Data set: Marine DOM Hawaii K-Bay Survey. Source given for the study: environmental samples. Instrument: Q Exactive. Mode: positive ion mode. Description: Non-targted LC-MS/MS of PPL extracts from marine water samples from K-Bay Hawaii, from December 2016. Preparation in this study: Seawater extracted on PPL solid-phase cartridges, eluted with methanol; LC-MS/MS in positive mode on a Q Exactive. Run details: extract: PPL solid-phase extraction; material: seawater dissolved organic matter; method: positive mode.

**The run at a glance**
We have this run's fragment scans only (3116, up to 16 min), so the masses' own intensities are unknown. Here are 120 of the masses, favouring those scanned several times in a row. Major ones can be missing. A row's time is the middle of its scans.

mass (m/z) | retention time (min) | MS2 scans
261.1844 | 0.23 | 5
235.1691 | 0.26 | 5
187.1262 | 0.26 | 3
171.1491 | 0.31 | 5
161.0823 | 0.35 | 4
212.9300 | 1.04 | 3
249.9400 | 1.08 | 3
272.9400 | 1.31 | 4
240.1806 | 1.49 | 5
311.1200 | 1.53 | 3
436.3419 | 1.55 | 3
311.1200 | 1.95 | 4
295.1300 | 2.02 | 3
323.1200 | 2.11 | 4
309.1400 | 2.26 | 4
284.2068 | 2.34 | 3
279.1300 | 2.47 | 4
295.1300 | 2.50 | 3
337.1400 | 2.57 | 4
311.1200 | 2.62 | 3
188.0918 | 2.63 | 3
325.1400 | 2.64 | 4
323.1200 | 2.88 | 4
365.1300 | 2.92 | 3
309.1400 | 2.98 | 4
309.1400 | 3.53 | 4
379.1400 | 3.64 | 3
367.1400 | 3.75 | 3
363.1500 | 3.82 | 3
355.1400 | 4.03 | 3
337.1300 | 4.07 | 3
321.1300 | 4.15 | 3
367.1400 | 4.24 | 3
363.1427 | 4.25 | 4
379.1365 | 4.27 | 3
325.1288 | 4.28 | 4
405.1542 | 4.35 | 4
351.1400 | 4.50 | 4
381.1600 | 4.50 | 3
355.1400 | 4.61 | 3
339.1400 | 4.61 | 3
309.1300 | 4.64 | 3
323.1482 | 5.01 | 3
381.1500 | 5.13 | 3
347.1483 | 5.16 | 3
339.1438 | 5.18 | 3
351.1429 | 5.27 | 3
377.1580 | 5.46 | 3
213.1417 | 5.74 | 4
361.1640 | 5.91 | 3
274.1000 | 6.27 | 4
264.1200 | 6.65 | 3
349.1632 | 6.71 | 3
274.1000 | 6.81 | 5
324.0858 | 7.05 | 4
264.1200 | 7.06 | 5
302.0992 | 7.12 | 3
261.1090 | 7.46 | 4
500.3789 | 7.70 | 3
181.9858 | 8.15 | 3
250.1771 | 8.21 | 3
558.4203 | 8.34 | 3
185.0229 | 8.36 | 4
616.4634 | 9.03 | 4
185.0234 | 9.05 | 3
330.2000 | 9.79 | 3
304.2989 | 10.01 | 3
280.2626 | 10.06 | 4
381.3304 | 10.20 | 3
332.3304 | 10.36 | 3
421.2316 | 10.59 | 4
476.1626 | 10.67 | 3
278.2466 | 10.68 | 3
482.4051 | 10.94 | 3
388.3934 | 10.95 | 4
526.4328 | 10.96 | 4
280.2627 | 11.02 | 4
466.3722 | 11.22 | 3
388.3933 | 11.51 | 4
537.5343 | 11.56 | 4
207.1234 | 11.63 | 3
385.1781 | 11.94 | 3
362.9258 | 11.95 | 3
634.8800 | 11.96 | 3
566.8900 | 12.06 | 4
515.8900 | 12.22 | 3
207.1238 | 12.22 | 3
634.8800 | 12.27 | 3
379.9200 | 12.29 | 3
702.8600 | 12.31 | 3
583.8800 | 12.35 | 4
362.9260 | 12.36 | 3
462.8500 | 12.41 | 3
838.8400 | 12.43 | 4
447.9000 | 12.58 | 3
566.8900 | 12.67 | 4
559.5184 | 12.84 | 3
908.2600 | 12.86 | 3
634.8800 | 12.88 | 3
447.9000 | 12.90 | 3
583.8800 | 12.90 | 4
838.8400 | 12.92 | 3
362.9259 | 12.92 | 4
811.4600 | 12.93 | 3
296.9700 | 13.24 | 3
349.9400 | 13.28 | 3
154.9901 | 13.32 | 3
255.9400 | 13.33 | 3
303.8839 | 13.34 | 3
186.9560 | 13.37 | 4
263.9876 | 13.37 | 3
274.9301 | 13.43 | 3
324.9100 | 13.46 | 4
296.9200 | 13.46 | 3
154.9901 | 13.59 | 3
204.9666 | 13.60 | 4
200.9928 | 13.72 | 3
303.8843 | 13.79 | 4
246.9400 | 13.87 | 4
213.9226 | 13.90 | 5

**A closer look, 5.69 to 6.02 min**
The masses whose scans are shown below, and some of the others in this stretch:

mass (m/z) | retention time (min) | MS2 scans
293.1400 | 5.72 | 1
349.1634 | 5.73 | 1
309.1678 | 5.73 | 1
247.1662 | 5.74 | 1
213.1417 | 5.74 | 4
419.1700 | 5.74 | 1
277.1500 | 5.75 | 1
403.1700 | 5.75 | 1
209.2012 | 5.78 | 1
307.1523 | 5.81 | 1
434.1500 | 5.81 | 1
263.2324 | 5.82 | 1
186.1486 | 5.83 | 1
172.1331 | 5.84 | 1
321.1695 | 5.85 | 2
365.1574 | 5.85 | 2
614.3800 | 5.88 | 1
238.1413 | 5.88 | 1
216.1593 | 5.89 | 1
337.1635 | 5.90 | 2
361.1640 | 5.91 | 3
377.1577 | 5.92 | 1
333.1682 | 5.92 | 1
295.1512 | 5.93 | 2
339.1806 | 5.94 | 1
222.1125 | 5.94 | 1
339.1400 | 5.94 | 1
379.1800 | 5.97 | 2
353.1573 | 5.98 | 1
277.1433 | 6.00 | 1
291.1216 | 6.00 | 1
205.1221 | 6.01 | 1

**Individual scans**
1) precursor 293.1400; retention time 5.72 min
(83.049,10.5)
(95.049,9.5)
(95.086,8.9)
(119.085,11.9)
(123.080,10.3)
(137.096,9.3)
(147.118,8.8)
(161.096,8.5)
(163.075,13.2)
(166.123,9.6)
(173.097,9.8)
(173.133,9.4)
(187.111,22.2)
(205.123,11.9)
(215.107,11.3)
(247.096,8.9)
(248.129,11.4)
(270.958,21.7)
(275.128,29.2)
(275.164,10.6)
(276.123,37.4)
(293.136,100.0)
Low-mass fragments fit 173.133 C13H17+, 166.123 C10H16NO+, 119.085 C9H11+, 95.086 C7H11+, 95.049 C6H7O+, 83.049 C5H7O+.

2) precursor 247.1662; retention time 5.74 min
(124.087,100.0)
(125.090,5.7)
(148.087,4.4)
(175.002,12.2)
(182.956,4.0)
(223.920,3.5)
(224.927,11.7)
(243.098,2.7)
Tentative composition C12H19N6+. This spectrum alone may not be enough to confirm it. Confidence 0.62.
Peak formulas, by exact mass: m/z 148.087 C8H10N3+ loss of C4H9N3; m/z 124.087 C6H10N3+

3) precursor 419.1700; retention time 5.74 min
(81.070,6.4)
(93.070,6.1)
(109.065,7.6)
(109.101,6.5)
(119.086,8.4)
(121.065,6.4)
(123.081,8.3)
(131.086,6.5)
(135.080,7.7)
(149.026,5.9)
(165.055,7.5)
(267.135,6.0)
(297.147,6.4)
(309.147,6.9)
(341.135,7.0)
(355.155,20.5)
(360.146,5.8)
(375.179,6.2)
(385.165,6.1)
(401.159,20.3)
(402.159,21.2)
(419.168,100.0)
Tentative composition C22H27O8+. Confidence 0.84.
Peak formulas, by exact mass: m/z 419.168 C22H27O8+ precursor; m/z 401.159 C22H25O7+ loss of H2O; m/z 375.179 C21H27O6+ loss of CO2; m/z 355.155 C21H23O5+ loss of CH2O2 + H2O; m/z 309.147 C20H21O3+; m/z 297.147 C19H21O3+; m/z 165.055 C9H9O3+; m/z 135.080 C9H11O+; m/z 131.086 C10H11+; m/z 123.081 C8H11O+; m/z 121.065 C8H9O+; m/z 119.086 C9H11+; m/z 109.101 C8H13+; m/z 109.065 C7H9O+; m/z 93.070 C7H9+; m/z 81.070 C6H9+

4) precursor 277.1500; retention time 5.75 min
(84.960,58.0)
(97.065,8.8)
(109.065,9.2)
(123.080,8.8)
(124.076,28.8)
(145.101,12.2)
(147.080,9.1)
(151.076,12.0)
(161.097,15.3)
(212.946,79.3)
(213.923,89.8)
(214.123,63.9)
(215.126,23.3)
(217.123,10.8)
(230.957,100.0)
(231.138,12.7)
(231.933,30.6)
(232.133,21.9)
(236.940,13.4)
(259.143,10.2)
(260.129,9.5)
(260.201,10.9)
No annotation.

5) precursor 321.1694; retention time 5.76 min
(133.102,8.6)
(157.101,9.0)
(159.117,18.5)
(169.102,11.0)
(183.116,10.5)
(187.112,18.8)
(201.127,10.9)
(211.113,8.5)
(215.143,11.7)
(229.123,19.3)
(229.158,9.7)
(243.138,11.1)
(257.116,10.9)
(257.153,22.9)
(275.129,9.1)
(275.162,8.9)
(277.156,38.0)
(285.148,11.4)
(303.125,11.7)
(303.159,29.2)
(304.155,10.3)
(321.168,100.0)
C18H25O5+; most likely C18H24O5 as [M+H]+. No structure assigned. Confidence 0.84.
Peak formulas, by exact mass: m/z 321.168 C18H25O5+ precursor; m/z 303.159 C18H23O4+ loss of H2O; m/z 285.148 C18H21O3+ loss of 2 H2O; m/z 275.129 C16H19O4+ loss of C2H6O; m/z 257.153 C17H21O2+ loss of CH2O2 + H2O; m/z 257.116 C16H17O3+; m/z 243.138 C16H19O2+ loss of C2H6O3; m/z 229.158 C16H21O+ loss of C2H4O4; m/z 229.123 C15H17O2+ loss of C3H8O3; m/z 215.143 C15H19O+; m/z 211.113 C15H15O+; m/z 201.127 C14H17O+; m/z 187.112 C13H15O+; m/z 183.116 C14H15+; m/z 169.102 C13H13+; m/z 159.117 C12H15+; m/z 157.101 C12H13+; m/z 133.102 C10H13+

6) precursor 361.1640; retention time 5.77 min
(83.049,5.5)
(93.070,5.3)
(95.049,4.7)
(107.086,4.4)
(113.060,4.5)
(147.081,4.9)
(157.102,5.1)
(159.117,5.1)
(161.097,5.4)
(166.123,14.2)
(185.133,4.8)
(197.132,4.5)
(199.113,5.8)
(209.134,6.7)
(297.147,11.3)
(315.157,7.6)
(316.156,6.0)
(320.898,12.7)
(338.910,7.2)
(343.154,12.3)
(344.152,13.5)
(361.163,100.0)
C20H25O6+; most likely C20H24O6 as [M+H]+. No structure assigned. Confidence 0.82.
Peak formulas, by exact mass: m/z 361.163 C20H25O6+ precursor; m/z 343.154 C20H23O5+ loss of H2O; m/z 209.134 C16H17+; m/z 199.113 C14H15O+; m/z 197.132 C15H17+; m/z 185.133 C14H17+; m/z 161.097 C11H13O+; m/z 159.117 C12H15+; m/z 157.102 C12H13+; m/z 147.081 C10H11O+; m/z 113.060 C6H9O2+; m/z 107.086 C8H11+; m/z 95.049 C6H7O+; m/z 93.070 C7H9+; m/z 83.049 C5H7O+
Candidates for C20H24O6 [M+H]+, with the chance of each: 0.19 teucrin H-2, CC1CC(O)C23COC(=O)C2CCCC3C12CC(c1ccoc1)OC2=O; 0.07 CC1CC2OC(=O)C3CCCC(C14CC(c1ccoc1)OC4=O)C23CO; 0.06 C=C1C2CC3OC(=O)C4C(C)(C)CCC5OC(=O)C(C2)(C1O)C3C54C=O; 0.68 something else

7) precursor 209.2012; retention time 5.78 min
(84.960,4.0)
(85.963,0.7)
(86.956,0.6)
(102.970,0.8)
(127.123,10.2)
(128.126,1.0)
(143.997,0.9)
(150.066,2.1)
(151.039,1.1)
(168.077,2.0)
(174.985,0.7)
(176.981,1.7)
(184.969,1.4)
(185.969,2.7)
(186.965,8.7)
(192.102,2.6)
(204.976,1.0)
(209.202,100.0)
Tentative composition C13H25N2+.

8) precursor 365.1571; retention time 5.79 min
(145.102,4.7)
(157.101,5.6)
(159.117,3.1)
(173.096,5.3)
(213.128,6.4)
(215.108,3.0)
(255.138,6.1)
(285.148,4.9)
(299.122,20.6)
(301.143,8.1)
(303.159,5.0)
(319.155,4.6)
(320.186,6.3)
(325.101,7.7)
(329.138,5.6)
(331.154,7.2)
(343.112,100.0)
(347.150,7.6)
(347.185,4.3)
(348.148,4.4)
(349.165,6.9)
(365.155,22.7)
C19H25O7+; most likely C19H24O7 as [M+H]+. No structure assigned. Much of the strong signal is not assigned to this ion.

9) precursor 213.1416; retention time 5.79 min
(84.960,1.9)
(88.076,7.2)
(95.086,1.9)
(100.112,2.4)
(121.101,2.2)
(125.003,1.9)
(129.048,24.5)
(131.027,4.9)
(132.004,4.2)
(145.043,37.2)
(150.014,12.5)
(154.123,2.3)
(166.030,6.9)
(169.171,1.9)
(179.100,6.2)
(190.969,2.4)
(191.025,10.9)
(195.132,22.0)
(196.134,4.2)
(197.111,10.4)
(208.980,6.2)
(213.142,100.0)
Losses from the precursor: H2O to 195.132. Low-mass fragments fit 121.101 C9H13+, 100.112 C6H14N+, 95.086 C7H11+.

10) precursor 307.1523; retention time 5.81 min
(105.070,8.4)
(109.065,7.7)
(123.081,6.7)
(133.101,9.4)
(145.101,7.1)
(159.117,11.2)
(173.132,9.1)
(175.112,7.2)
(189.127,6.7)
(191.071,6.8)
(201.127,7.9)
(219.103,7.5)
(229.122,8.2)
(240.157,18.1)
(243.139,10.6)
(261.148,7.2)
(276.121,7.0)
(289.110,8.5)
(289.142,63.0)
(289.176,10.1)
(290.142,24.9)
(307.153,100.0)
The ion is C17H23O5+. This scan alone may not settle the call. Confidence 0.96.
Peak formulas, by exact mass: m/z 307.153 C17H23O5+ precursor; m/z 261.148 C16H21O3+ loss of CH2O2; m/z 243.139 C16H19O2+ loss of CH2O2 + H2O; m/z 229.122 C15H17O2+ loss of C2H6O3; m/z 219.103 C13H15O3+ loss of C4H8O2; m/z 201.127 C14H17O+; m/z 191.071 C11H11O3+; m/z 189.127 C13H17O+; m/z 175.112 C12H15O+; m/z 173.132 C13H17+; m/z 159.117 C12H15+; m/z 145.101 C11H13+; m/z 133.101 C10H13+; m/z 123.081 C8H11O+; m/z 109.065 C7H9O+; m/z 105.070 C8H9+

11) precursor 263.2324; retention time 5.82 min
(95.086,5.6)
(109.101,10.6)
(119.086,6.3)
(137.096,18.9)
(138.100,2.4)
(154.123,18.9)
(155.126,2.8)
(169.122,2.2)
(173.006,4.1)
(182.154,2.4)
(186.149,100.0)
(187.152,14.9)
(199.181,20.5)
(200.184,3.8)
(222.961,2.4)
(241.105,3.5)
Ranked ion formulas (unconfirmed): C13H31N2O3+ 0.23.

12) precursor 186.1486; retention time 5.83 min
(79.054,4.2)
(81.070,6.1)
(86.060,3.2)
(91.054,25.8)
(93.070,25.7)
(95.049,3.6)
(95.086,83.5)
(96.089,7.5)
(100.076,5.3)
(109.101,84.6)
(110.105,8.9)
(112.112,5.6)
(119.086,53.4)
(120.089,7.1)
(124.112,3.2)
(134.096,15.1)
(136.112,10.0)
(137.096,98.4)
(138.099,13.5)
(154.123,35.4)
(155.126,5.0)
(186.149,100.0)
The ion is C10H20NO2+. Confidence 1.00.
Peak formulas, by exact mass: m/z 186.149 C10H20NO2+ precursor; m/z 154.123 C9H16NO+ loss of CH4O; m/z 137.096 C9H13O+; m/z 136.112 C9H14N+; m/z 134.096 C9H12N+; m/z 119.086 C9H11+; m/z 112.112 C7H14N+ loss of C3H6O2; m/z 109.101 C8H13+ loss of C2H7NO2; m/z 100.076 C5H10NO+ loss of C5H10O; m/z 95.086 C7H11+ loss of C3H9NO2; m/z 93.070 C7H9+; m/z 91.054 C7H7+; m/z 81.070 C6H9+; m/z 79.054 C6H7+

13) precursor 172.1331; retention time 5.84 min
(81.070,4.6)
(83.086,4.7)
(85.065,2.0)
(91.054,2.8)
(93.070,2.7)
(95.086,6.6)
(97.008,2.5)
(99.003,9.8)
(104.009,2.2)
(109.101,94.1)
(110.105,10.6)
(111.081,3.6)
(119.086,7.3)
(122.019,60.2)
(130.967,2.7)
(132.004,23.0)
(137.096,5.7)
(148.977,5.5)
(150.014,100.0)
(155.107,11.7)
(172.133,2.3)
C9H18NO2+; most likely C9H14O2 as [M+NH4]+. No structure assigned. Much of the strong signal is not assigned to this ion.

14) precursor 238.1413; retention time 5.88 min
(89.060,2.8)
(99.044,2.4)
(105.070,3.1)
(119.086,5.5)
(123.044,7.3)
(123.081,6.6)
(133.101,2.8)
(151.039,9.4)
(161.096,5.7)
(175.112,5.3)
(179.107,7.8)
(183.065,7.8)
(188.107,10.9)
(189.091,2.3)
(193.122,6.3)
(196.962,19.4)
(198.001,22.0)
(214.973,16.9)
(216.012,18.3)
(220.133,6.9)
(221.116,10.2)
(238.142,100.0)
Tentative composition C11H21NNaO3+. This scan alone may not settle the call.

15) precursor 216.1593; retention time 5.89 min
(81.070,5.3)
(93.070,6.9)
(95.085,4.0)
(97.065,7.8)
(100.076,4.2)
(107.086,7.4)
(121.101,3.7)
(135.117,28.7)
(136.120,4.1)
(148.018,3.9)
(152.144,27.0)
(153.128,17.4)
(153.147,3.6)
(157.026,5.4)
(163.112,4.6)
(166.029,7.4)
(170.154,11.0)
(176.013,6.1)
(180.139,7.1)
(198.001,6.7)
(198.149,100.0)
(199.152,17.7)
C11H22NO3+; most likely C11H21NO3 as [M+H]+. No structure assigned. Confidence 0.97.
Peak formulas, by exact mass: m/z 198.149 C11H20NO2+ loss of H2O; m/z 180.139 C11H18NO+ loss of 2 H2O; m/z 170.154 C10H20NO+ loss of CH2O2; m/z 163.112 C11H15O+ loss of 2 H2O + NH3; m/z 153.128 C10H17O+ loss of CH5NO2; m/z 152.144 C10H18N+ loss of CH2O2 + H2O; m/z 135.117 C10H15+; m/z 107.086 C8H11+; m/z 100.076 C5H10NO+; m/z 97.065 C6H9O+; m/z 95.085 C7H11+; m/z 93.070 C7H9+; m/z 81.070 C6H9+
Candidates for C11H21NO3 [M+H]+, with the chance of each: 0.19 11-amino-11-oxoundecanoic acid, NC(=O)CCCCCCCCCC(=O)O (in silico); 0.03 11-amino-2-oxoundecanoic acid, NCCCCCCCCCC(=O)C(=O)O; 0.78 something else

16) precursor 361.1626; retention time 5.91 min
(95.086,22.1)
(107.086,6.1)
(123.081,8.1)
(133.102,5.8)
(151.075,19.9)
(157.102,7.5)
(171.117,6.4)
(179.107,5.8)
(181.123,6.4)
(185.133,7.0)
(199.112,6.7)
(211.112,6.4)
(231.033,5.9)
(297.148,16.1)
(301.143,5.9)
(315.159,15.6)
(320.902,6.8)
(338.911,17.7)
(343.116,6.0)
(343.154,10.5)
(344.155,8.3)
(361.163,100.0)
Tentative composition C18H26NaO6+. This ion alone may not settle the call. Confidence 0.74.
Peak formulas, by exact mass: m/z 361.163 C18H26NaO6+ precursor; m/z 301.143 C18H21O4+; m/z 211.112 C15H15O+; m/z 199.112 C14H15O+; m/z 185.133 C14H17+; m/z 181.123 C11H17O2+; m/z 179.107 C11H15O2+; m/z 171.117 C13H15+; m/z 157.102 C12H13+; m/z 151.075 C9H11O2+; m/z 133.102 C10H13+; m/z 123.081 C8H11O+; m/z 107.086 C8H11+; m/z 95.086 C7H11+

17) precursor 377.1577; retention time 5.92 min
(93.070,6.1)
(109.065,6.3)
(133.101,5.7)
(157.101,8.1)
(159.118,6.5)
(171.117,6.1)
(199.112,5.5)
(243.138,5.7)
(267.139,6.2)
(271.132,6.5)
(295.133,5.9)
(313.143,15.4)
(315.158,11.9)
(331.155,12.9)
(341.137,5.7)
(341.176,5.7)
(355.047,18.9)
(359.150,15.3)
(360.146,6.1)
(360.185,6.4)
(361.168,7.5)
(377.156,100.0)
Losses from the precursor: 2 H2O to 341.137, CH2O2 + H2O to 313.143. Low-mass fragments fit 171.117 C13H15+, 157.101 C12H13+, 133.101 C10H13+, 109.065 C7H9O+, 93.070 C7H9+.

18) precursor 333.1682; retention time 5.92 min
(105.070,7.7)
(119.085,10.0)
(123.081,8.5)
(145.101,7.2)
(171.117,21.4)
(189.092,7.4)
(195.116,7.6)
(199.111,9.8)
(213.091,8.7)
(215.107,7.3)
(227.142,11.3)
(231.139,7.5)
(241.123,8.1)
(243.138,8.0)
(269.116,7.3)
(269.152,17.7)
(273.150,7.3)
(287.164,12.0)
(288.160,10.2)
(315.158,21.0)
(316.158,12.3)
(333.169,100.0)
Tentative composition C19H25O5+. Confidence 0.61.
Peak formulas, by exact mass: m/z 333.169 C19H25O5+ precursor; m/z 315.158 C19H23O4+ loss of H2O; m/z 287.164 C18H23O3+ loss of CH2O2; m/z 269.116 C17H17O3+; m/z 243.138 C16H19O2+ loss of C3H6O3; m/z 241.123 C16H17O2+ loss of C3H8O3; m/z 231.139 C15H19O2+; m/z 227.142 C16H19O+; m/z 215.107 C14H15O2+; m/z 213.091 C14H13O2+; m/z 199.111 C14H15O+; m/z 195.116 C15H15+; m/z 189.092 C12H13O2+; m/z 171.117 C13H15+; m/z 145.101 C11H13+; m/z 123.081 C8H11O+; m/z 119.085 C9H11+; m/z 105.070 C8H9+

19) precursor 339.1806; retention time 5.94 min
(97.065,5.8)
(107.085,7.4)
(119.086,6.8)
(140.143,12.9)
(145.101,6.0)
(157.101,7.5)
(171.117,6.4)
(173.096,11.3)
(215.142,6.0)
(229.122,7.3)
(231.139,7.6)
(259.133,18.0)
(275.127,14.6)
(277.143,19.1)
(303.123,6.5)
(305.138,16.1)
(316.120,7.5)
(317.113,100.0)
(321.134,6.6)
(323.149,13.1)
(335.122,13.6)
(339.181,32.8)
C18H27O6+; most likely C18H26O6 as [M+H]+. No structure assigned.

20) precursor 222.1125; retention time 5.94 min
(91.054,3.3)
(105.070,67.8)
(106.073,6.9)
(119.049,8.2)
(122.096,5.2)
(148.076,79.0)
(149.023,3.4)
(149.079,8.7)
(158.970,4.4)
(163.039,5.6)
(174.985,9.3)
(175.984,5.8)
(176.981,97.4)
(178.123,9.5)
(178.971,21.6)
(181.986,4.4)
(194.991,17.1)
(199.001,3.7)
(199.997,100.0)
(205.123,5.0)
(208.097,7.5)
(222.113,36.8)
The ion is C12H16NO3+. This scan alone may not settle the call. Much of the strong signal is not assigned to this ion.

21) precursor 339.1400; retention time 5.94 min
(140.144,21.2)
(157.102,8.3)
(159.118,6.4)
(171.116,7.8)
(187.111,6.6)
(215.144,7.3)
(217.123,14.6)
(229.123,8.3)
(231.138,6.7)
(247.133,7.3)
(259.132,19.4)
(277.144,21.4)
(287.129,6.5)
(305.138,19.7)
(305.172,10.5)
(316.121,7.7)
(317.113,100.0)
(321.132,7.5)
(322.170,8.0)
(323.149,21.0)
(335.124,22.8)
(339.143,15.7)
Low-mass fragments fit 171.116 C13H15+, 157.102 C12H13+.

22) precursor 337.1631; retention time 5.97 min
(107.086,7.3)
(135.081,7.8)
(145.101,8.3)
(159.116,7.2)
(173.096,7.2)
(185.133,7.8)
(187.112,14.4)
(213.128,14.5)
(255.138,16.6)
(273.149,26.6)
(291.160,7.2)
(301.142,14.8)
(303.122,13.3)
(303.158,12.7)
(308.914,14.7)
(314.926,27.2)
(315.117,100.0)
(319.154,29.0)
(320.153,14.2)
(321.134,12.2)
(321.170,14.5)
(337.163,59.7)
C18H25O6+; most likely C18H24O6 as [M+H]+. No structure assigned.

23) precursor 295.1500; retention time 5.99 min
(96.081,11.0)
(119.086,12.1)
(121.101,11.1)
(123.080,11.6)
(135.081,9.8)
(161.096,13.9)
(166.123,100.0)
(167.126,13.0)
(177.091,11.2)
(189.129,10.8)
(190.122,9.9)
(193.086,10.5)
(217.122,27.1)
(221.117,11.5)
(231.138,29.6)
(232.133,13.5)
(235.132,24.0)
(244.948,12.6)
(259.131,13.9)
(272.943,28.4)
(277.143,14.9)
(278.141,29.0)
Ranked ion formulas (unconfirmed): C11H23N2O7+ 0.26. Low-mass fragments fit 123.080 C8H11O+, 121.101 C9H13+, 119.086 C9H11+, 96.081 C6H10N+.

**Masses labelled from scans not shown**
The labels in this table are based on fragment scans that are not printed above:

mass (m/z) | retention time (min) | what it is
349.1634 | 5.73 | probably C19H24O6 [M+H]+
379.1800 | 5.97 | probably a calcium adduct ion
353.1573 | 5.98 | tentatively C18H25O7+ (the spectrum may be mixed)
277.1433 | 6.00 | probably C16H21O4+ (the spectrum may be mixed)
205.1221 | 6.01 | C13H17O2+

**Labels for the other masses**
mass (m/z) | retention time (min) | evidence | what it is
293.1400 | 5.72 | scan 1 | unlabelled
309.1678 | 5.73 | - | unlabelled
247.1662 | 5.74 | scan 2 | tentatively C12H19N6+
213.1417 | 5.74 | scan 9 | unlabelled
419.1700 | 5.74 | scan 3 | tentatively C22H27O8+
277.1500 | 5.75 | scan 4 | unlabelled
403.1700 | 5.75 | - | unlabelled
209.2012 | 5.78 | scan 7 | tentatively C13H25N2+
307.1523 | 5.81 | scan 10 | probably C17H23O5+
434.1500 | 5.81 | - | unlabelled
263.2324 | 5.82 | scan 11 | unlabelled
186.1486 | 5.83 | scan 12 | C10H20NO2+
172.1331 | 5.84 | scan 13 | probably C9H14O2 [M+NH4]+ (the spectrum may be mixed)
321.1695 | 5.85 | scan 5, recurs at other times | probably C18H24O5 [M+H]+ (perhaps background, or a peak's tail)
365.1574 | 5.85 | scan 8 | probably C19H24O7 [M+H]+ (the spectrum may be mixed)
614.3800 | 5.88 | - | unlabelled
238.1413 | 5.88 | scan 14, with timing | probably [M+Na]+ of the molecule that gives 216.1593 (C11H21NO3)
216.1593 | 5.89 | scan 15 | probably C11H21NO3 [M+H]+
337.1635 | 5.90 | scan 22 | probably C18H24O6 [M+H]+
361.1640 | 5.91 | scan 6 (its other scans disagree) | probably C20H24O6 [M+H]+
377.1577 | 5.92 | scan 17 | unlabelled
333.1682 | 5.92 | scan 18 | tentatively C19H25O5+
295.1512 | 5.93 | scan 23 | unlabelled
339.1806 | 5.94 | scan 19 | probably C18H26O6 [M+H]+
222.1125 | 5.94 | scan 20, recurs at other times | probably C12H16NO3+ (the spectrum may be mixed) (perhaps background, or a peak's tail)
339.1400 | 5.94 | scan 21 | unlabelled
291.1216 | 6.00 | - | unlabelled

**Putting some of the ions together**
- At 5.89 min, 2 masses probably come from one molecule, C11H21NO3: 216.1593 [M+H]+ and 238.1413 [M+Na]+.